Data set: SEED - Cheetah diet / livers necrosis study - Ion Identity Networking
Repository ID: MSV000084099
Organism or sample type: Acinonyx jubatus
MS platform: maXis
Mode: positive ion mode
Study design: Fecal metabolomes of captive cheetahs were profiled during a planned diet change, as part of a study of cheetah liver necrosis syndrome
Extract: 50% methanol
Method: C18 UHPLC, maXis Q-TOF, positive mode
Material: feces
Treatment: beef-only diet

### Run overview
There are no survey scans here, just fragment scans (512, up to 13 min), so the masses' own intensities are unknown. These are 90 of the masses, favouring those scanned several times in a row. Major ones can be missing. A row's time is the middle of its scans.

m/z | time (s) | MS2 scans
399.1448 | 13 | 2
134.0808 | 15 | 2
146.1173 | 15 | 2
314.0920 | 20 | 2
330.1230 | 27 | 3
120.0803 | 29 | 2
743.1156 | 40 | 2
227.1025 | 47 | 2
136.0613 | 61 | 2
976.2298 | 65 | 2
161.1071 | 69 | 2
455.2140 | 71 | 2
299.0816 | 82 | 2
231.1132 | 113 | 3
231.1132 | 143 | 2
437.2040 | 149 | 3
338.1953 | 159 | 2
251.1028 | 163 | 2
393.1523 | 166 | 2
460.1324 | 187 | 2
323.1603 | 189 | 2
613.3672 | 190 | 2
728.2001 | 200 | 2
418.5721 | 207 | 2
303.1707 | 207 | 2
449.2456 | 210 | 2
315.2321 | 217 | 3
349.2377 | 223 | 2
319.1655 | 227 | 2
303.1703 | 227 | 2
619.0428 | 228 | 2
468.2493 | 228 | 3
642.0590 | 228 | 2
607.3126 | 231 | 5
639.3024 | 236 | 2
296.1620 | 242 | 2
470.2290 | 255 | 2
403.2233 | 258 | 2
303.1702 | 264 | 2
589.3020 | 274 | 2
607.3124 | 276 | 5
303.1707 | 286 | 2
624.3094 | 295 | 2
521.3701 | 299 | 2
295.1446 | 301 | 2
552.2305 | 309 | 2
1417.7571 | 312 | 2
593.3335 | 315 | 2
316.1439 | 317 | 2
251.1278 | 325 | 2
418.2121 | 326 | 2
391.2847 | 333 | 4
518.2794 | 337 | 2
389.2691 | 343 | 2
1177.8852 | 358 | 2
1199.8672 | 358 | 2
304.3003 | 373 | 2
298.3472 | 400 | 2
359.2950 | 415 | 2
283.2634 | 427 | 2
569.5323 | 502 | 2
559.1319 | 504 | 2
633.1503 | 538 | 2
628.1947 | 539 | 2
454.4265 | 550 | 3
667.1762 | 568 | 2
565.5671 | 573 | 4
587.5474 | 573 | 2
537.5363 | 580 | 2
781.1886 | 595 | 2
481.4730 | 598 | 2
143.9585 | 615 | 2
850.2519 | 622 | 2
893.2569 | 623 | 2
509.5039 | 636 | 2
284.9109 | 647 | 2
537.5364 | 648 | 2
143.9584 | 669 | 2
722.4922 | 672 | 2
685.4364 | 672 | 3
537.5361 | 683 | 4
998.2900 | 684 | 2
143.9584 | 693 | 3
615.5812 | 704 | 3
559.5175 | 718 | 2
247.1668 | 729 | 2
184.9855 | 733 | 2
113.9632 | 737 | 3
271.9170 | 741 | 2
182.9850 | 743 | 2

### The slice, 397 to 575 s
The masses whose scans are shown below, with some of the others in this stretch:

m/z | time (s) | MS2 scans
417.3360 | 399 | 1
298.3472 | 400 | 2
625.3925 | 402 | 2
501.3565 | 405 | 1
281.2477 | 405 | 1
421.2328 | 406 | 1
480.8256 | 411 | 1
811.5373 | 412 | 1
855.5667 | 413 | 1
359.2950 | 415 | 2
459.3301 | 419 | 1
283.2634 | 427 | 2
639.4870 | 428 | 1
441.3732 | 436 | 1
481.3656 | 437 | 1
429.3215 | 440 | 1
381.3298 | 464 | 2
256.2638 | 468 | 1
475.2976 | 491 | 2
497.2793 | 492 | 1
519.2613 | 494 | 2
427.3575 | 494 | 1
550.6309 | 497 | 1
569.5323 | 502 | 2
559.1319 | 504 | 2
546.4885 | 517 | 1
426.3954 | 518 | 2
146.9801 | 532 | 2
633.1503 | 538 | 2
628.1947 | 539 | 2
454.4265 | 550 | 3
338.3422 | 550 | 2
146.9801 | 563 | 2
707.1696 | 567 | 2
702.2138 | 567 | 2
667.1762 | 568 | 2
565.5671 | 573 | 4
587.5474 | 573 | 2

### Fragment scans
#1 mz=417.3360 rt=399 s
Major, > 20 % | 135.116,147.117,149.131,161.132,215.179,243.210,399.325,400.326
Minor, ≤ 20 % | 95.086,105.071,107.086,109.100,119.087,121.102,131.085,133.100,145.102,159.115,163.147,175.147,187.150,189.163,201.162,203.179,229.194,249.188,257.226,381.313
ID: Composition C27H45O3+; not identified further. Estimated probability 1.00. Class: Steroids and steroid derivatives.
Fragment ions: m/z 95.086 C7H11+ | m/z 107.086 C8H11+ | m/z 109.100 C8H13+ | m/z 121.102 C9H13+ | m/z 131.085 C10H11+ | m/z 133.100 C10H13+ | m/z 135.116 C10H15+ | m/z 145.102 C11H13+ | m/z 147.117 C11H15+ | m/z 149.131 C11H17+ | m/z 161.132 C12H17+ | m/z 163.147 C12H19+ | m/z 175.147 C13H19+ | m/z 189.163 C14H21+ | m/z 201.162 C15H21+ | m/z 203.179 C15H23+ | m/z 215.179 C16H23+ | m/z 229.194 C17H25+ | m/z 243.210 C18H27+ | m/z 257.226 C19H29+ | m/z 399.325 C27H43O2+

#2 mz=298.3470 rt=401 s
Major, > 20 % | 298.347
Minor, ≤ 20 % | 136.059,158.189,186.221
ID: Composition C20H44N+; not identified further.

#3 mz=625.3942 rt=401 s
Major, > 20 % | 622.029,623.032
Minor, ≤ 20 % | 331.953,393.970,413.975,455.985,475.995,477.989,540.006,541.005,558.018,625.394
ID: Best ion formula, uncertain: C34H57O10+. This spectrum alone may not be enough to confirm it. Much of the strong signal is not assigned to this ion.

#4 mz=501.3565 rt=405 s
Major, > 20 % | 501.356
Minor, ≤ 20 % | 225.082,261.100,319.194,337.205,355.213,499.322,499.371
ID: Best ion formula, uncertain: C29H50NaO5+. Another ion of the same compound would help confirm this.

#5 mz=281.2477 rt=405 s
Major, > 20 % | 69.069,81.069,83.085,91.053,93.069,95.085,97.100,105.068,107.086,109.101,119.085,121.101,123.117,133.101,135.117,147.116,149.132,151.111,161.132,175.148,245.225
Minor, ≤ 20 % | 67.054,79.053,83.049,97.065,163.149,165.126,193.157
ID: Composition C18H33O2+; not identified further. Estimated probability 1.00.
Fragment ions: m/z 67.054 C5H7+ | m/z 69.069 C5H9+ | m/z 79.053 C6H7+ | m/z 81.069 C6H9+ | m/z 83.049 C5H7O+ | m/z 83.085 C6H11+ | m/z 93.069 C7H9+ | m/z 95.085 C7H11+ | m/z 97.065 C6H9O+ | m/z 107.086 C8H11+ | m/z 109.101 C8H13+ | m/z 119.085 C9H11+ | m/z 121.101 C9H13+ | m/z 123.117 C9H15+ | m/z 133.101 C10H13+ | m/z 135.117 C10H15+ | m/z 147.116 C11H15+ | m/z 149.132 C11H17+ | m/z 151.111 C10H15O+ | m/z 245.225 C18H29+

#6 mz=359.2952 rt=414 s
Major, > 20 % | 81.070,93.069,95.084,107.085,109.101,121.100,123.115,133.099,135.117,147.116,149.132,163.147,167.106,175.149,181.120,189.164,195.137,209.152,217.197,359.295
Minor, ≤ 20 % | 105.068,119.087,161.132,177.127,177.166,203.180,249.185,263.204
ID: [M+H-H2O]+ of C24H40O3; best candidate, uncertain: Lithocholic acid, CC(CCC(=O)O)C1CCC2C3CCC4CC(O)CCC4(C)C3CCC12C. Estimated probability 0.60.
Ranked candidates for C24H40O3 [M+H-H2O]+: Lithocholic acid, CC(CCC(=O)O)C1CCC2C3CCC4CC(O)CCC4(C)C3CCC12C 0.60 | CC(CCC(=O)O)C1CCC2C3CCC4CCCC(O)C4(C)C3CCC12C 0.04 | 7alpha-Hydroxy-5beta-cholan-24-oic Acid, CC(CCC(=O)O)C1CCC2C3C(O)CC4CCCCC4(C)C3CCC12C 0.03 | other 0.33
Fragment ions: m/z 81.070 C6H9+ | m/z 93.069 C7H9+ | m/z 107.085 C8H11+ | m/z 109.101 C8H13+ | m/z 121.100 C9H13+ | m/z 135.117 C10H15+ | m/z 147.116 C11H15+ | m/z 149.132 C11H17+ | m/z 161.132 C12H17+ | m/z 163.147 C12H19+ | m/z 167.106 C10H15O2+ | m/z 177.127 C12H17O+ | m/z 189.164 C14H21+ | m/z 195.137 C12H19O2+ | m/z 203.180 C15H23+ | m/z 209.152 C13H21O2+ | m/z 249.185 C16H25O2+ | m/z 359.295 C24H39O2+ precursor

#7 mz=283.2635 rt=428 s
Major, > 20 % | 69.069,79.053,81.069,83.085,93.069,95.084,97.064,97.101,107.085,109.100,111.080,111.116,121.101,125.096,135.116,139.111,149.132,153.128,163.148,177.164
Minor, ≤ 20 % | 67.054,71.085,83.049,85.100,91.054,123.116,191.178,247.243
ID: Ion C18H35O2+, likely [M+H]+ of C18H34O2; structure open. Estimated probability 0.86.
Fragment ions: m/z 67.054 C5H7+ | m/z 69.069 C5H9+ | m/z 71.085 C5H11+ | m/z 79.053 C6H7+ | m/z 81.069 C6H9+ | m/z 83.049 C5H7O+ | m/z 83.085 C6H11+ | m/z 91.054 C7H7+ | m/z 93.069 C7H9+ | m/z 95.084 C7H11+ | m/z 97.064 C6H9O+ | m/z 97.101 C7H13+ | m/z 107.085 C8H11+ | m/z 109.100 C8H13+ | m/z 111.080 C7H11O+ | m/z 111.116 C8H15+ | m/z 121.101 C9H13+ | m/z 123.116 C9H15+ | m/z 125.096 C8H13O+ | m/z 135.116 C10H15+ | m/z 139.111 C9H15O+ | m/z 149.132 C11H17+ | m/z 153.128 C10H17O+

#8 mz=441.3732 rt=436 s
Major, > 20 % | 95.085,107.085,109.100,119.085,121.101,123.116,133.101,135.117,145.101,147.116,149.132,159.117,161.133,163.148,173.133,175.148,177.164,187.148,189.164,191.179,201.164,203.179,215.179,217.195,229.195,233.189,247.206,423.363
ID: Composition C30H49O2+; not identified further. Estimated probability 1.00.
Fragment ions: m/z 95.085 C7H11+ | m/z 107.085 C8H11+ | m/z 119.085 C9H11+ | m/z 121.101 C9H13+ | m/z 123.116 C9H15+ | m/z 133.101 C10H13+ | m/z 135.117 C10H15+ | m/z 145.101 C11H13+ | m/z 147.116 C11H15+ | m/z 149.132 C11H17+ | m/z 159.117 C12H15+ | m/z 161.133 C12H17+ | m/z 163.148 C12H19+ | m/z 173.133 C13H17+ | m/z 175.148 C13H19+ | m/z 177.164 C13H21+ | m/z 187.148 C14H19+ | m/z 189.164 C14H21+ | m/z 191.179 C14H23+ | m/z 201.164 C15H21+ | m/z 203.179 C15H23+ | m/z 215.179 C16H23+ | m/z 217.195 C16H25+ | m/z 229.195 C17H25+ | m/z 233.189 C16H25O+

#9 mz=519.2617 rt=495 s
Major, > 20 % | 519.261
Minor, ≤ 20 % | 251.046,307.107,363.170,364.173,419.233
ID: Ion C32H36N2NaO3+, likely [M+Na]+ of C32H36N2O3; structure open. Another ion of the same compound would help confirm this. Estimated probability 0.71.
Fragment ions: m/z 307.107 C18H15N2O3+ | m/z 519.261 C32H36N2NaO3+ precursor

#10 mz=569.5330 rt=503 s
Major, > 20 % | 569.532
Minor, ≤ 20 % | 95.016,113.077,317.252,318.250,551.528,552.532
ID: Reads as inorganic or metal-containing ion. A better scan would help confirm this. Estimated probability 0.78.

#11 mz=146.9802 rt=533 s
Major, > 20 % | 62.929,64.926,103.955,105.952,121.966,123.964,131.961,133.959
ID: Reads as inorganic or metal-containing ion. Estimated probability 0.80.

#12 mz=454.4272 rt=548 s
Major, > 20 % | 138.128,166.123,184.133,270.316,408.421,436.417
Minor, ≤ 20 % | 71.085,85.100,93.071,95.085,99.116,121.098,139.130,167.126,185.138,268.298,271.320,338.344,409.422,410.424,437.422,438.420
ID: [M+H]+ of C28H55NO3; a weak lead is 10-(octadecylamino)-10-oxodecanoic acid, CCCCCCCCCCCCCCCCCCNC(=O)CCCCCCCCC(=O)O or something close to it. Estimated probability 0.69.
Fragment ions: m/z 71.085 C5H11+ | m/z 95.085 C7H11+ | m/z 138.128 C9H16N+ | m/z 166.123 C10H16NO+ | m/z 184.133 C10H18NO2+ | m/z 270.316 C18H40N+

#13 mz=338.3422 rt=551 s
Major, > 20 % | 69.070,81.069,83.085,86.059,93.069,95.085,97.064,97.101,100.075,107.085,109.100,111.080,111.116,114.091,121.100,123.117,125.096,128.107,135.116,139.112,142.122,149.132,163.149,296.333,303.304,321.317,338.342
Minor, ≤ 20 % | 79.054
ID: Ion C22H44NO+, likely [M+H]+ of C22H43NO; structure open. Estimated probability 0.96. Class: Fatty Acyls.
Fragment ions: m/z 69.070 C5H9+ | m/z 79.054 C6H7+ | m/z 81.069 C6H9+ | m/z 83.085 C6H11+ | m/z 86.059 C4H8NO+ | m/z 93.069 C7H9+ | m/z 95.085 C7H11+ | m/z 97.064 C6H9O+ | m/z 97.101 C7H13+ | m/z 100.075 C5H10NO+ | m/z 107.085 C8H11+ | m/z 109.100 C8H13+ | m/z 111.080 C7H11O+ | m/z 111.116 C8H15+ | m/z 114.091 C6H12NO+ | m/z 121.100 C9H13+ | m/z 123.117 C9H15+ | m/z 125.096 C8H13O+ | m/z 128.107 C7H14NO+ | m/z 135.116 C10H15+ | m/z 139.112 C9H15O+ | m/z 142.122 C8H16NO+ | m/z 149.132 C11H17+ | m/z 163.149 C12H19+ | m/z 303.304 C22H39+ | m/z 338.342 C22H44NO+ precursor

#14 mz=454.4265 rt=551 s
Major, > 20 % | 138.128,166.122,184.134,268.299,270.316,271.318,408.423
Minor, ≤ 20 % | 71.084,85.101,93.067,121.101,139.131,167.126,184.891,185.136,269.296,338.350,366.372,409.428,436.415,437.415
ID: Composition C28H56NO3+; not identified further. Estimated probability 1.00.
Fragment ions: m/z 85.101 C6H13+ | m/z 121.101 C9H13+ | m/z 138.128 C9H16N+ | m/z 166.122 C10H16NO+ | m/z 184.134 C10H18NO2+ | m/z 268.299 C18H38N+ | m/z 436.415 C28H54NO2+

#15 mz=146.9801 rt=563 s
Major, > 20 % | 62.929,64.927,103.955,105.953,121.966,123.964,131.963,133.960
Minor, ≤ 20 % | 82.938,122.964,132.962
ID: Reads as inorganic or metal-containing ion. Estimated probability 0.80.

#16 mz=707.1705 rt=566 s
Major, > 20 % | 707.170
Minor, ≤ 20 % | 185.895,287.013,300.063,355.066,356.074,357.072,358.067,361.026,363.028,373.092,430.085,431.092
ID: Reads as siloxane background ion. A better scan would help confirm this. Estimated probability 0.93.

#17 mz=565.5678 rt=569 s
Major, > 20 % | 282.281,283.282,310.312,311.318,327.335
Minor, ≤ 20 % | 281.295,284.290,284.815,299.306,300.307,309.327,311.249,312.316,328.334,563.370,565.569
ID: Best ion formula, uncertain: C36H73N2O2+. This spectrum alone may not be enough to confirm it.

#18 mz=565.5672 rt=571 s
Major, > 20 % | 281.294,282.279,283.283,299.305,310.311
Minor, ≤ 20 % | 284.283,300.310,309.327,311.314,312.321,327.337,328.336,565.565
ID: Likely N-[2-(hexadecanoylamino)ethyl]octadecanamide, CCCCCCCCCCCCCCCCCC(=O)NCCNC(=O)CCCCCCCCCCCCCCC or a close isomer (C36H72N2O2, [M+H]+). Estimated probability 0.73.
Fragment ions: m/z 281.294 C18H37N2+ | m/z 282.279 C18H36NO+ | m/z 299.305 C18H39N2O+ | m/z 309.327 C20H41N2+ | m/z 310.311 C20H40NO+ | m/z 327.337 C20H43N2O+ | m/z 565.565 C36H73N2O2+ precursor

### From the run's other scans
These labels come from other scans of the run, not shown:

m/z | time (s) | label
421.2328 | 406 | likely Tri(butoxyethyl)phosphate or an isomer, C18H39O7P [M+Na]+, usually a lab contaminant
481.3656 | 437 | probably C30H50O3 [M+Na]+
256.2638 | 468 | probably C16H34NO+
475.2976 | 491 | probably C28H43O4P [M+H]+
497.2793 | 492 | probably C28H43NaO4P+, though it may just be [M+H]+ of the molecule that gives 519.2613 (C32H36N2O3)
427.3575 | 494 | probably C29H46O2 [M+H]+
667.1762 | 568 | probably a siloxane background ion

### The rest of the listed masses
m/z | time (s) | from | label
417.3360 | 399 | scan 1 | C27H45O3+
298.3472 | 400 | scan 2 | probably C20H44N+
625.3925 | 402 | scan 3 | tentatively C34H57O10+ (the spectrum may be mixed)
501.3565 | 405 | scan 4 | tentatively C29H50NaO5+
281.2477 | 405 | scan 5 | C18H33O2+
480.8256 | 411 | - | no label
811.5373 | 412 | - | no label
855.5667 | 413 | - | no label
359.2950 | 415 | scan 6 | tentatively Lithocholic acid, C24H40O3 [M+H-H2O]+
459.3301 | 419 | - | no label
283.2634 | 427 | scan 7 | probably C18H34O2 [M+H]+
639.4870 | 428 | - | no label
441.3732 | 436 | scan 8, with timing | probably [M+H-H2O]+ of the molecule that gives 481.3656 (C30H50O3)
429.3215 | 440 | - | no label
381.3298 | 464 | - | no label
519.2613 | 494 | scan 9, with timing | probably C32H36N2O3 [M+Na]+, though it may just be [M+2Na-H]+ of the molecule that gives 475.2976 (C28H43O4P)
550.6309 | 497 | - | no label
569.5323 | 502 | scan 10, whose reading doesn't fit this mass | no label
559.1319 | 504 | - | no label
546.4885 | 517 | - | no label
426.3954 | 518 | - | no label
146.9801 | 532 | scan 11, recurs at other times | probably an inorganic or metal-containing ion (perhaps background, or a peak's tail)
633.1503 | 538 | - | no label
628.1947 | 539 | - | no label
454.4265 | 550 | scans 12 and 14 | tentatively 10-(octadecylamino)-10-oxodecanoic acid or an isomer, C28H55NO3 [M+H]+, usually a lab contaminant
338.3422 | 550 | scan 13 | probably C22H43NO [M+H]+
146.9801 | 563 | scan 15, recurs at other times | probably an inorganic or metal-containing ion (perhaps background, or a peak's tail)
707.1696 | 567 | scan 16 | probably a siloxane background ion
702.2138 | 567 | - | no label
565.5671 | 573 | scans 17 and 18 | likely N-[2-(hexadecanoylamino)ethyl]octadecanamide or an isomer, C36H72N2O2 [M+H]+, usually a lab contaminant
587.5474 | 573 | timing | probably [M+Na]+ of the molecule that gives 565.5671 (likely N-[2-(hexadecanoylamino)ethyl]octadecanamide or an isomer), usually a lab contaminant

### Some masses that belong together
- At 437 s, 2 masses probably come from one molecule, C30H50O3: 481.3656 [M+Na]+ and 441.3732 [M+H-H2O]+.
- At 573 s, 2 masses probably come from one molecule, likely N-[2-(hexadecanoylamino)ethyl]octadecanamide or an isomer (C36H72N2O2), usually a lab contaminant: 565.5671 [M+H]+ and 587.5474 [M+Na]+.